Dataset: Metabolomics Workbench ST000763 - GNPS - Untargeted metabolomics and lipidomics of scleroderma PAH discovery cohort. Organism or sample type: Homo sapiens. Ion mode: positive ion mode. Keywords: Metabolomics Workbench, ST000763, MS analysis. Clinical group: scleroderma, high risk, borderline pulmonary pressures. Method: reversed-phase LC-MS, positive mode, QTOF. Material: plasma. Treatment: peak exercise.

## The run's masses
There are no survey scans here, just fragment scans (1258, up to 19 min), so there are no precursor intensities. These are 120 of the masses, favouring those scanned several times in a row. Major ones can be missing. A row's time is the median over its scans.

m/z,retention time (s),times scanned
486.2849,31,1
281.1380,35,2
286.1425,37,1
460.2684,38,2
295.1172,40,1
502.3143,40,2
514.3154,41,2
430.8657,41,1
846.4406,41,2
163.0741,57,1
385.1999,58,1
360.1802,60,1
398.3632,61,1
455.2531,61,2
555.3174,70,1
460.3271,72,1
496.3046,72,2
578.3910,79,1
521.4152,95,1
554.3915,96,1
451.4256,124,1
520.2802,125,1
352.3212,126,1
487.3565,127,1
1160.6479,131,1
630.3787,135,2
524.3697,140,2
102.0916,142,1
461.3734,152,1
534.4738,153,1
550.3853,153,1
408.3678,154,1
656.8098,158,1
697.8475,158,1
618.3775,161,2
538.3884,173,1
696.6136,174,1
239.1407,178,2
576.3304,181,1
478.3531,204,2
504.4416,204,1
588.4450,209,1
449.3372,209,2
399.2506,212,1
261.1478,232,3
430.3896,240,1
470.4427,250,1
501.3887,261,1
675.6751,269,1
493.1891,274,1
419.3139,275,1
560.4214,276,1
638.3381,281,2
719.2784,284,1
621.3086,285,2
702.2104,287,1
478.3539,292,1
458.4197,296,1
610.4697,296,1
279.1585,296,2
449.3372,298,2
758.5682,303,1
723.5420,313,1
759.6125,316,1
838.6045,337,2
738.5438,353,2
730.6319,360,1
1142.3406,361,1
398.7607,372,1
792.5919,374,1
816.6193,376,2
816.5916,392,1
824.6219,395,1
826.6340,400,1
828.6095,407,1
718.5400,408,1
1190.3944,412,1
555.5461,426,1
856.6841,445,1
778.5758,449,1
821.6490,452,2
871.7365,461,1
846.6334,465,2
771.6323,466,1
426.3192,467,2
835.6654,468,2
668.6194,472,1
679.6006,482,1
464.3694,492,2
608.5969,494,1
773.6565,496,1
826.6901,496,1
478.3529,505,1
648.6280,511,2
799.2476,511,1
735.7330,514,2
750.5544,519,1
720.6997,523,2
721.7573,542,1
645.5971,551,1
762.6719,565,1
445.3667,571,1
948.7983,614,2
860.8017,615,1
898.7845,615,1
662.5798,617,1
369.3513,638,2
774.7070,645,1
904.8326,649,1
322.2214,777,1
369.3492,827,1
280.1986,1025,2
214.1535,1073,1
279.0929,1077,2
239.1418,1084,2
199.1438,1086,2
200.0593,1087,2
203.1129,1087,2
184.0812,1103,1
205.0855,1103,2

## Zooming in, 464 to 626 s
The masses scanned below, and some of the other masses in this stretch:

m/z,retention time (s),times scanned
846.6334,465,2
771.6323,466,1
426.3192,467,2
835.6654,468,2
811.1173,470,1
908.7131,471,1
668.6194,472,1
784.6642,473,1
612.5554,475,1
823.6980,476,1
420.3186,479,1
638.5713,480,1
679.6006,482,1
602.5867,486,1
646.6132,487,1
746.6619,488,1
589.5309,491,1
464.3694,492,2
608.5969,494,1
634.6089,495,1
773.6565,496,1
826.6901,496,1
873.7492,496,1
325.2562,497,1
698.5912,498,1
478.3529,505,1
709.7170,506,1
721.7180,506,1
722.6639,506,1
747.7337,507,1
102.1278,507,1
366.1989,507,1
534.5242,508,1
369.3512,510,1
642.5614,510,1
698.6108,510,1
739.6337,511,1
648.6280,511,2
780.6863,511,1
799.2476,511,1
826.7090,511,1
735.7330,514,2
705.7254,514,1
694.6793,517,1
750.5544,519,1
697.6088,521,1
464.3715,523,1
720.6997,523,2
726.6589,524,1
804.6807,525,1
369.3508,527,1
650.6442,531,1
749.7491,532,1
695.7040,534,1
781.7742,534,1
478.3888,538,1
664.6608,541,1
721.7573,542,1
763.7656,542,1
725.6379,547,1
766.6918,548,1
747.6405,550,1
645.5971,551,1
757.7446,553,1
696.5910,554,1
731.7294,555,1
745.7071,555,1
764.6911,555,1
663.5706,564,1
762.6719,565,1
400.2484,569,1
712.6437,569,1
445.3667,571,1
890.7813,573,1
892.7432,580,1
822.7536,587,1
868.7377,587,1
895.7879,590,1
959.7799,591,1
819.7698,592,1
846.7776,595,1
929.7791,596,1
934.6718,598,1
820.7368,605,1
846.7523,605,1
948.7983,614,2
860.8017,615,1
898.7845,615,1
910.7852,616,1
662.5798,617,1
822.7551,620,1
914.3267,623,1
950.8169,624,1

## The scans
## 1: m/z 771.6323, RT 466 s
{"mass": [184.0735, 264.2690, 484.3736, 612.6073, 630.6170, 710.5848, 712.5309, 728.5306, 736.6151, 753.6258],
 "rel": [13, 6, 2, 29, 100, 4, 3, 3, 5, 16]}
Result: The ion is C44H88N2O6P+. Confidence 0.99. Likely class: Organic phosphoric acids and derivatives.
Peaks: 184.0735 C5H15NO4P+; 264.2690 C18H34N+; 612.6073 C42H78NO+; 630.6170 C42H80NO2+; 753.6258 C44H86N2O5P+

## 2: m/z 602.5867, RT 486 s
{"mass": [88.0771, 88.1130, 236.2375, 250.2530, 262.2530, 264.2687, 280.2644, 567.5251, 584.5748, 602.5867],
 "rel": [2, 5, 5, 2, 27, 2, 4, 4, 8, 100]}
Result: The ion is C40H76NO2+. Confidence 1.00.
Peaks: 88.1130 C5H14N+; 236.2375 C16H30N+; 250.2530 C17H32N+; 262.2530 C18H32N+; 264.2687 C18H34N+; 280.2644 C18H34NO+; 584.5748 C40H74NO+; 602.5867 C40H76NO2+ precursor

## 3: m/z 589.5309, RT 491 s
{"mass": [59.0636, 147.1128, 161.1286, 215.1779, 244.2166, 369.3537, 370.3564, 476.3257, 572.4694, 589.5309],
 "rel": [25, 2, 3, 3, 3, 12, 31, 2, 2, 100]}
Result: The ion is C37H69N2O3+. Another ion of the same compound would help confirm this. Confidence 0.95.
Peaks: 147.1128 C6H15N2O2+; 161.1286 C7H17N2O2+; 369.3537 C27H45+; 589.5309 C37H69N2O3+ precursor

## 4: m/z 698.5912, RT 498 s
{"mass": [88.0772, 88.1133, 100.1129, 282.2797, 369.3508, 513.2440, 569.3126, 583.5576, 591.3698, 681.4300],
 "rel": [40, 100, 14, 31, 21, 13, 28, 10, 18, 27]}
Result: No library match. Formula: undetermined. Small ions: 100.1129 C6H14N+, 88.1133 C5H14N+.

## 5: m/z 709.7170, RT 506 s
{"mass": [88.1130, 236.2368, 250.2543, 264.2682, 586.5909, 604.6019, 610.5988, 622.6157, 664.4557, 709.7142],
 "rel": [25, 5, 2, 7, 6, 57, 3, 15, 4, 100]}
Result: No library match. Candidate ion formulas, none certain: C45H93N2O3+, score 0.20. Small ions: 88.1130 C5H14N+.

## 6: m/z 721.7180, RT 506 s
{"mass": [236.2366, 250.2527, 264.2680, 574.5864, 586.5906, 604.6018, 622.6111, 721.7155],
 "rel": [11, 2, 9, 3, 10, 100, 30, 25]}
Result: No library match. Candidate ion formulas, none certain: C46H93N2O3+, score 0.36.

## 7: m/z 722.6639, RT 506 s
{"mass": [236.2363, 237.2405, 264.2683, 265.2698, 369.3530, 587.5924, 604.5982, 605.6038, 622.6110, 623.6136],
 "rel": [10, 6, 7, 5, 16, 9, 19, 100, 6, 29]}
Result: Ion formula probably C45H88NO5+. Confidence 0.57.
Peaks: 236.2363 C16H30N+; 264.2683 C18H34N+; 369.3530 C27H45+; 604.5982 C44H76+•; 605.6038 C44H77+; 622.6110 C40H80NO3+; 623.6136 C44H79O+

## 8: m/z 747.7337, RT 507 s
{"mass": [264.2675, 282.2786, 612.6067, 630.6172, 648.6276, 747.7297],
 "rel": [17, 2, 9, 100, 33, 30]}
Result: Tentatively the lipid Cer 48:3;O2 (C48H91NO3, [M+NH4]+). Confidence 0.64.
Peaks: 264.2675 C18H34N+; 630.6172 C42H80NO2+; 648.6276 C42H82NO3+; 747.7297 C48H95N2O3+ precursor

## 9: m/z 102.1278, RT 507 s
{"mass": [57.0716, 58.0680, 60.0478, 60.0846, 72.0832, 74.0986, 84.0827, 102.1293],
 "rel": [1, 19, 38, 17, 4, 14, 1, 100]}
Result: Ion formula probably C6H16N+.

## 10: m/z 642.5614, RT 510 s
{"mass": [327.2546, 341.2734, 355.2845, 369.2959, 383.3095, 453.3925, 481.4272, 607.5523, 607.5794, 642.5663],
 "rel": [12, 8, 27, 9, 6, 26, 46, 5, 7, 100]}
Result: Ion formula probably C38H76NO6+.
Peaks: 327.2546 C19H35O4+; 341.2734 C23H35NO+•; 355.2845 C21H39O4+; 453.3925 C28H53O4+; 481.4272 C30H57O4+; 642.5663 C38H76NO6+ precursor

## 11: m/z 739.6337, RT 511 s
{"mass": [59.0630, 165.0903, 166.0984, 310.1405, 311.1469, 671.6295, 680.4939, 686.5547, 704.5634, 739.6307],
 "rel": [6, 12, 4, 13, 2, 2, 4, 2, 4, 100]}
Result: The ion is C47H83N2O4+. Another ion of the same compound would help confirm this.

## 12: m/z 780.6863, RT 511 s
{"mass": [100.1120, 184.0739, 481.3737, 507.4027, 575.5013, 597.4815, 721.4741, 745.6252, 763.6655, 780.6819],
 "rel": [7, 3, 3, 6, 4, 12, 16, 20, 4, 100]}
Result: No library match. Formula: undetermined. Neutral losses: NH3 to 763.6655. Small ions: 100.1120 C6H14N+.

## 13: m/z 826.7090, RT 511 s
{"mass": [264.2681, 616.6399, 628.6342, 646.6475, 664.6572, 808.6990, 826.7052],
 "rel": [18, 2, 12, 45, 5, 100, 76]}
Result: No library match. Formula: undetermined. Neutral losses: H2O to 808.6990, C6H12O6 to 646.6475.

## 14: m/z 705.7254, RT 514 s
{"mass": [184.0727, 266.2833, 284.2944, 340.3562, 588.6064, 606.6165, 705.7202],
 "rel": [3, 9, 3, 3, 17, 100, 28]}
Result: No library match. Candidate ion formulas, none certain: C46H93N2O2+, score 0.25.

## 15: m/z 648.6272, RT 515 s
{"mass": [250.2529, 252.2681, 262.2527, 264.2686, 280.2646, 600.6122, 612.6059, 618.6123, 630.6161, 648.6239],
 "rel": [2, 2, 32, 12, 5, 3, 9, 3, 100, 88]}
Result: Tentative: Cer 42:2;O2 (C42H81NO3, [M+H]+). Compound class: ceramide.
Peaks: 252.2681 C17H34N+; 264.2686 C18H34N+; 600.6122 C41H78NO+; 612.6059 C42H78NO+; 630.6161 C42H80NO2+; 648.6239 C42H82NO3+ precursor

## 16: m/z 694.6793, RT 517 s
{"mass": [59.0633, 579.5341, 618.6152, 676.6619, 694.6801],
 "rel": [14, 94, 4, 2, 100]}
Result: Reads as inorganic or metal-containing ion. Confidence 0.80.

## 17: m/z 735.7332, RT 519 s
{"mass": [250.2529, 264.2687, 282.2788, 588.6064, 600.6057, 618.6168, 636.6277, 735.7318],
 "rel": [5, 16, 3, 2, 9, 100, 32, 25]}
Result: Tentatively the lipid Cer 47:2;O2 (C47H91NO3, [M+NH4]+). Confidence 0.69.
Peaks: 250.2529 C17H32N+; 264.2687 C18H34N+; 618.6168 C41H80NO2+; 636.6277 C41H82NO3+; 735.7318 C47H95N2O3+ precursor

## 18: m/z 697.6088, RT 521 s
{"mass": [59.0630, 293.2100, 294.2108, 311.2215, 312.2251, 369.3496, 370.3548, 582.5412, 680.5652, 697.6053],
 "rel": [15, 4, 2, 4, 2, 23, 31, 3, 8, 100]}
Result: Reads as inorganic or metal-containing ion. A better scan would help confirm this. Confidence 0.78.

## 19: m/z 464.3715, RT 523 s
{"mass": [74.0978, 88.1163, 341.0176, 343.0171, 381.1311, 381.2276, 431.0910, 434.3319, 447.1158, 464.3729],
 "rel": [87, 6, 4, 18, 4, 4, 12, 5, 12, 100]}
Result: Ion formula probably C28H50NO4+. A better scan would help confirm this.

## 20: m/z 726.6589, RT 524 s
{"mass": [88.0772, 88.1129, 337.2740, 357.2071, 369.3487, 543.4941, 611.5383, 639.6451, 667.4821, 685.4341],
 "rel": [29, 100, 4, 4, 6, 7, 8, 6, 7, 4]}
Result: Ion formula probably C44H88NO6+. A better scan would help confirm this. Confidence 0.72.
Peaks: 337.2740 C21H37O3+

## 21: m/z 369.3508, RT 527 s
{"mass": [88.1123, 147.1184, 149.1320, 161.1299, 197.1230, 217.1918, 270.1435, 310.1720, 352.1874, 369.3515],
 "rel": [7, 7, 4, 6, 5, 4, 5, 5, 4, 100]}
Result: The ion is C27H45+. A better scan would help confirm this.

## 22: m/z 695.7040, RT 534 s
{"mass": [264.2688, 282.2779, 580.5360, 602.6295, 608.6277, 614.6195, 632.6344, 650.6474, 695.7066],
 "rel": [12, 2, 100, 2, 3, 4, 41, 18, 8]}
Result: Ion formula probably C44H91N2O3+. Some main peaks are unassigned, so the spectrum may be mixed.

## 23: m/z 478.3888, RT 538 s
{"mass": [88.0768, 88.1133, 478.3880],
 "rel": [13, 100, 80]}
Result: Ion formula probably C29H52NO4+. Confidence 0.74.
Peaks: 88.0768 C4H10NO+; 88.1133 C5H14N+; 478.3880 C29H52NO4+ precursor

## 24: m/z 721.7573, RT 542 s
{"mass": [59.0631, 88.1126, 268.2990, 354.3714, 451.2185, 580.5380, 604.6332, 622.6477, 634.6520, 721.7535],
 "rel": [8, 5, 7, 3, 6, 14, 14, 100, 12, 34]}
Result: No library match. Candidate ion formulas, none certain: C47H97N2O2+, score 0.21.

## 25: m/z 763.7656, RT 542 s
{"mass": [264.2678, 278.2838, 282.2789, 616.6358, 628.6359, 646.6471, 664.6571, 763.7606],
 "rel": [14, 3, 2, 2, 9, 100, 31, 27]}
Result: Likely formula C49H95NO3 ([M+NH4]+, ion C49H99N2O3+). Confidence 0.75.
Peaks: 264.2678 C18H34N+; 646.6471 C43H84NO2+; 763.7606 C49H99N2O3+ precursor

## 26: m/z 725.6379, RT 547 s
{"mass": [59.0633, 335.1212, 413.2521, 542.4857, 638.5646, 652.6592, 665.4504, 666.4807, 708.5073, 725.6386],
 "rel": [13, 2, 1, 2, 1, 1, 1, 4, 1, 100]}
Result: The ion is C43H85N2O6+. Another ion of the same compound would help confirm this.

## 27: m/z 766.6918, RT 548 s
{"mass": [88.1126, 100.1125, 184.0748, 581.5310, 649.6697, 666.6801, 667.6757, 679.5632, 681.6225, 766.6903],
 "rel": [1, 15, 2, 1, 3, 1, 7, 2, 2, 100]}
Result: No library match. Formula: undetermined. Small ions: 100.1125 C6H14N+, 88.1126 C5H14N+.

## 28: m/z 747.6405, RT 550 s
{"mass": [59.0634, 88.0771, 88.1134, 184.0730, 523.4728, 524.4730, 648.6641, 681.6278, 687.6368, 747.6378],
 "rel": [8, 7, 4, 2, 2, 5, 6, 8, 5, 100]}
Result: The ion is C49H83N2O3+. Another ion of the same compound would help confirm this.

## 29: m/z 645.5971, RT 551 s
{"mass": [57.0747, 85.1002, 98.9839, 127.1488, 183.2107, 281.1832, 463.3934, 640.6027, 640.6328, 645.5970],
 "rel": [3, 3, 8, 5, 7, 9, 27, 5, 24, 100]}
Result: Likely formula C39H81O4P ([M+H]+, ion C39H82O4P+). Confidence 0.91. Likely class: Organic phosphoric acids and derivatives.
Peaks: 98.9839 H4O4P+; 127.1488 C9H19+; 183.2107 C13H27+; 463.3934 C26H56O4P+; 645.5970 C39H82O4P+ precursor
Chance of each structure for C39H81O4P [M+H]+: tritridecyl phosphate, CCCCCCCCCCCCCOP(=O)(OCCCCCCCCCCCCC)OCCCCCCCCCCCCC: 0.11; tris(10,10-dimethylundecyl) phosphate, CC(C)(C)CCCCCCCCCOP(=O)(OCCCCCCCCCC(C)(C)C)OCCCCCCCCCC(C)(C)C: 0.07; tris(11-methyldodecyl) phosphate, CC(C)CCCCCCCCCCOP(=O)(OCCCCCCCCCCC(C)C)OCCCCCCCCCCC(C)C: 0.07; tris(2,3,3-trimethyldecan-2-yl) phosphate, CCCCCCCC(C)(C)C(C)(C)OP(=O)(OC(C)(C)C(C)(C)CCCCCCC)OC(C)(C)C(C)(C)CCCCCCC: 0.04; other: 0.71

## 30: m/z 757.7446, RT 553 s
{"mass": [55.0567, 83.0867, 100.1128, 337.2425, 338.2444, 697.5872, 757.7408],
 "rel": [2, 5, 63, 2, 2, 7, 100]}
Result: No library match. Formula: undetermined. Small ions: 100.1128 C6H14N+, 83.0867 C6H11+.

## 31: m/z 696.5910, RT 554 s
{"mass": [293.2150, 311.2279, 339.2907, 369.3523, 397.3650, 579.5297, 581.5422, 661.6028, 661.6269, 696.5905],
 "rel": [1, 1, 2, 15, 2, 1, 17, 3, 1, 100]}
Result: Ion formula probably C45H78NO4+. Confidence 0.73. Likely class: Steroids and steroid derivatives.
Peaks: 339.2907 C21H39O3+; 369.3523 C27H45+; 696.5905 C45H78NO4+ precursor

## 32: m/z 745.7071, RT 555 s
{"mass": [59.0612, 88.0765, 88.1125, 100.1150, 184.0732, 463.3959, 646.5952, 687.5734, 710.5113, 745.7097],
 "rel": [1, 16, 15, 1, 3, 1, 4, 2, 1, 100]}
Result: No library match. Formula: undetermined. Small ions: 88.1125 C5H14N+, 88.0765 C4H10NO+, 59.0612 C2H7N2+.

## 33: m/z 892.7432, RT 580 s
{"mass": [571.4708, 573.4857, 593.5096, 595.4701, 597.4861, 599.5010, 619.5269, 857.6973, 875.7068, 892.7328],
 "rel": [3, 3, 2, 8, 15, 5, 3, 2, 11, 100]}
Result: Ion formula probably C57H98NO6+.
Peaks: 571.4708 C37H63O4+; 573.4857 C37H65O4+; 595.4701 C39H63O4+; 597.4861 C39H65O4+; 599.5010 C39H67O4+; 619.5269 C39H71O5+; 892.7328 C57H98NO6+ precursor

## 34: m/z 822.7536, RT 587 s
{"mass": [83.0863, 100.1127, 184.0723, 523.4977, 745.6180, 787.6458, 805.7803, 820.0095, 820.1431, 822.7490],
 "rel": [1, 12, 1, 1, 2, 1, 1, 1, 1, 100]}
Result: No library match. Formula: undetermined. Small ions: 100.1127 C6H14N+, 83.0863 C6H11+.

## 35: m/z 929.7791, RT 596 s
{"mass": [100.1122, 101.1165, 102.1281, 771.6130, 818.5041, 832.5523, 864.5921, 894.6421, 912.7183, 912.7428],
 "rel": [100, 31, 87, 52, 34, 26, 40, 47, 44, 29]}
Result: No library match. Formula: undetermined. Small ions: 102.1281 C6H16N+, 100.1122 C6H14N+.

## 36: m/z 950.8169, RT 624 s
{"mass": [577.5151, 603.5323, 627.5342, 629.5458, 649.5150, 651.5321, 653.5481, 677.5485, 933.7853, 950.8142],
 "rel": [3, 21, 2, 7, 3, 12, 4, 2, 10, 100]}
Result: The ion is C61H108NO6+. Confidence 1.00. Likely class: Glycerolipids.
Peaks: 603.5323 C39H71O4+; 627.5342 C41H71O4+; 651.5321 C43H71O4+; 653.5481 C43H73O4+; 677.5485 C45H73O4+; 950.8142 C61H108NO6+ precursor

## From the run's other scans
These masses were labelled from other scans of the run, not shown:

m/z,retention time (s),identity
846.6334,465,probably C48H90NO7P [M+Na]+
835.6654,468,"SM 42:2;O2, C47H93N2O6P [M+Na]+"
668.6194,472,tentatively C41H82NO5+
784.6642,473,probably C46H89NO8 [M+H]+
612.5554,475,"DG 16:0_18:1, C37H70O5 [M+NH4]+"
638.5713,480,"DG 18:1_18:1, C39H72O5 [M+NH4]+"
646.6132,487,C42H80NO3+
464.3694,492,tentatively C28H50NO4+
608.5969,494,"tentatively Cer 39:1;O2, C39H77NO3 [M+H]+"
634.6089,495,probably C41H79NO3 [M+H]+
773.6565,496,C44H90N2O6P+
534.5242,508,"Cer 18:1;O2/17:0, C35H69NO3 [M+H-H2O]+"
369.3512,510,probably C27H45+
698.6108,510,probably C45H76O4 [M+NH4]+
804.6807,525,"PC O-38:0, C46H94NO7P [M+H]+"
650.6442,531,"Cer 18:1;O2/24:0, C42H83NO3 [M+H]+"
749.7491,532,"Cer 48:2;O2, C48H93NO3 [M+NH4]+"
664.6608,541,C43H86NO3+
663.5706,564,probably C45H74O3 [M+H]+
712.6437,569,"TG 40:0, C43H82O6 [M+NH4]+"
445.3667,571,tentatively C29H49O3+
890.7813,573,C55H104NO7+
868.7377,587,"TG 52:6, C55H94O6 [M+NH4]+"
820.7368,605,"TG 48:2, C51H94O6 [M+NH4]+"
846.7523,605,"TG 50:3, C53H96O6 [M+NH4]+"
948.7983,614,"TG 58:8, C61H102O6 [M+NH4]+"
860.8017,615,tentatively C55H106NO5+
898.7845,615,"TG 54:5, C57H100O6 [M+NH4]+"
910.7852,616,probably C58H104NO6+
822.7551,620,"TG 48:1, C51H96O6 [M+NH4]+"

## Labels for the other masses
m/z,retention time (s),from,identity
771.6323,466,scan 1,C44H88N2O6P+
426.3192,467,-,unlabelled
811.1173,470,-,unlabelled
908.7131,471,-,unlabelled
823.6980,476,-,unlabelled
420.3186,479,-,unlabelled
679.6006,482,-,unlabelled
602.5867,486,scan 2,C40H76NO2+
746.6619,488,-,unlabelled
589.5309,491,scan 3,probably C37H69N2O3+
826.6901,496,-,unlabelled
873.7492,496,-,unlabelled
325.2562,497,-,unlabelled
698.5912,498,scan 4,unlabelled
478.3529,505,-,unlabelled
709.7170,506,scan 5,unlabelled
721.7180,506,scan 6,unlabelled
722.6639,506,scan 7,tentatively C45H88NO5+
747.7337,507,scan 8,"tentatively Cer 48:3;O2, C48H91NO3 [M+NH4]+"
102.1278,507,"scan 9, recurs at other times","tentatively C6H16N+ (perhaps background, or a peak's tail)"
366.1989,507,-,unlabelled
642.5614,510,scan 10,tentatively C38H76NO6+
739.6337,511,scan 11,probably C47H83N2O4+
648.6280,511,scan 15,"tentatively Cer 42:2;O2 or an isomer, C42H81NO3 [M+H]+"
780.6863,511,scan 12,unlabelled
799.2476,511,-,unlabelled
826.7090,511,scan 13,unlabelled
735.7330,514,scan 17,"tentatively Cer 47:2;O2, C47H91NO3 [M+NH4]+"
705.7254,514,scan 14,unlabelled
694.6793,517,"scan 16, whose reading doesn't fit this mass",unlabelled
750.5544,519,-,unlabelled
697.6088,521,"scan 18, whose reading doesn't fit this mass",unlabelled
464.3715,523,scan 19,tentatively C28H50NO4+
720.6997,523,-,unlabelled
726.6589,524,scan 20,tentatively C44H88NO6+
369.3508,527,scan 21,probably C27H45+
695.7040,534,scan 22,tentatively C44H91N2O3+ (the spectrum may be mixed)
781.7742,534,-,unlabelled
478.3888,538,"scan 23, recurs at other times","tentatively C29H52NO4+ (perhaps background, or a peak's tail)"
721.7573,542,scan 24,unlabelled
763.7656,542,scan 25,probably C49H95NO3 [M+NH4]+
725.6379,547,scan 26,probably C43H85N2O6+
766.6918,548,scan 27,unlabelled
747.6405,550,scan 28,probably C49H83N2O3+
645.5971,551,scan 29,probably C39H81O4P [M+H]+
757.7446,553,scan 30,unlabelled
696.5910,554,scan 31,tentatively C45H78NO4+
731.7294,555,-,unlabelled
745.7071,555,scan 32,unlabelled
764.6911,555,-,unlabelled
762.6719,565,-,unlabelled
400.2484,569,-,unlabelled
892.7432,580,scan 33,tentatively C57H98NO6+
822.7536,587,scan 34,unlabelled
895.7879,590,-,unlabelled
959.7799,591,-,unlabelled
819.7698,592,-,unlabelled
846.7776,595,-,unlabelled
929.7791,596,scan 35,unlabelled
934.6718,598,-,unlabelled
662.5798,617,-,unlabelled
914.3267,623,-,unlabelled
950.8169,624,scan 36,C61H108NO6+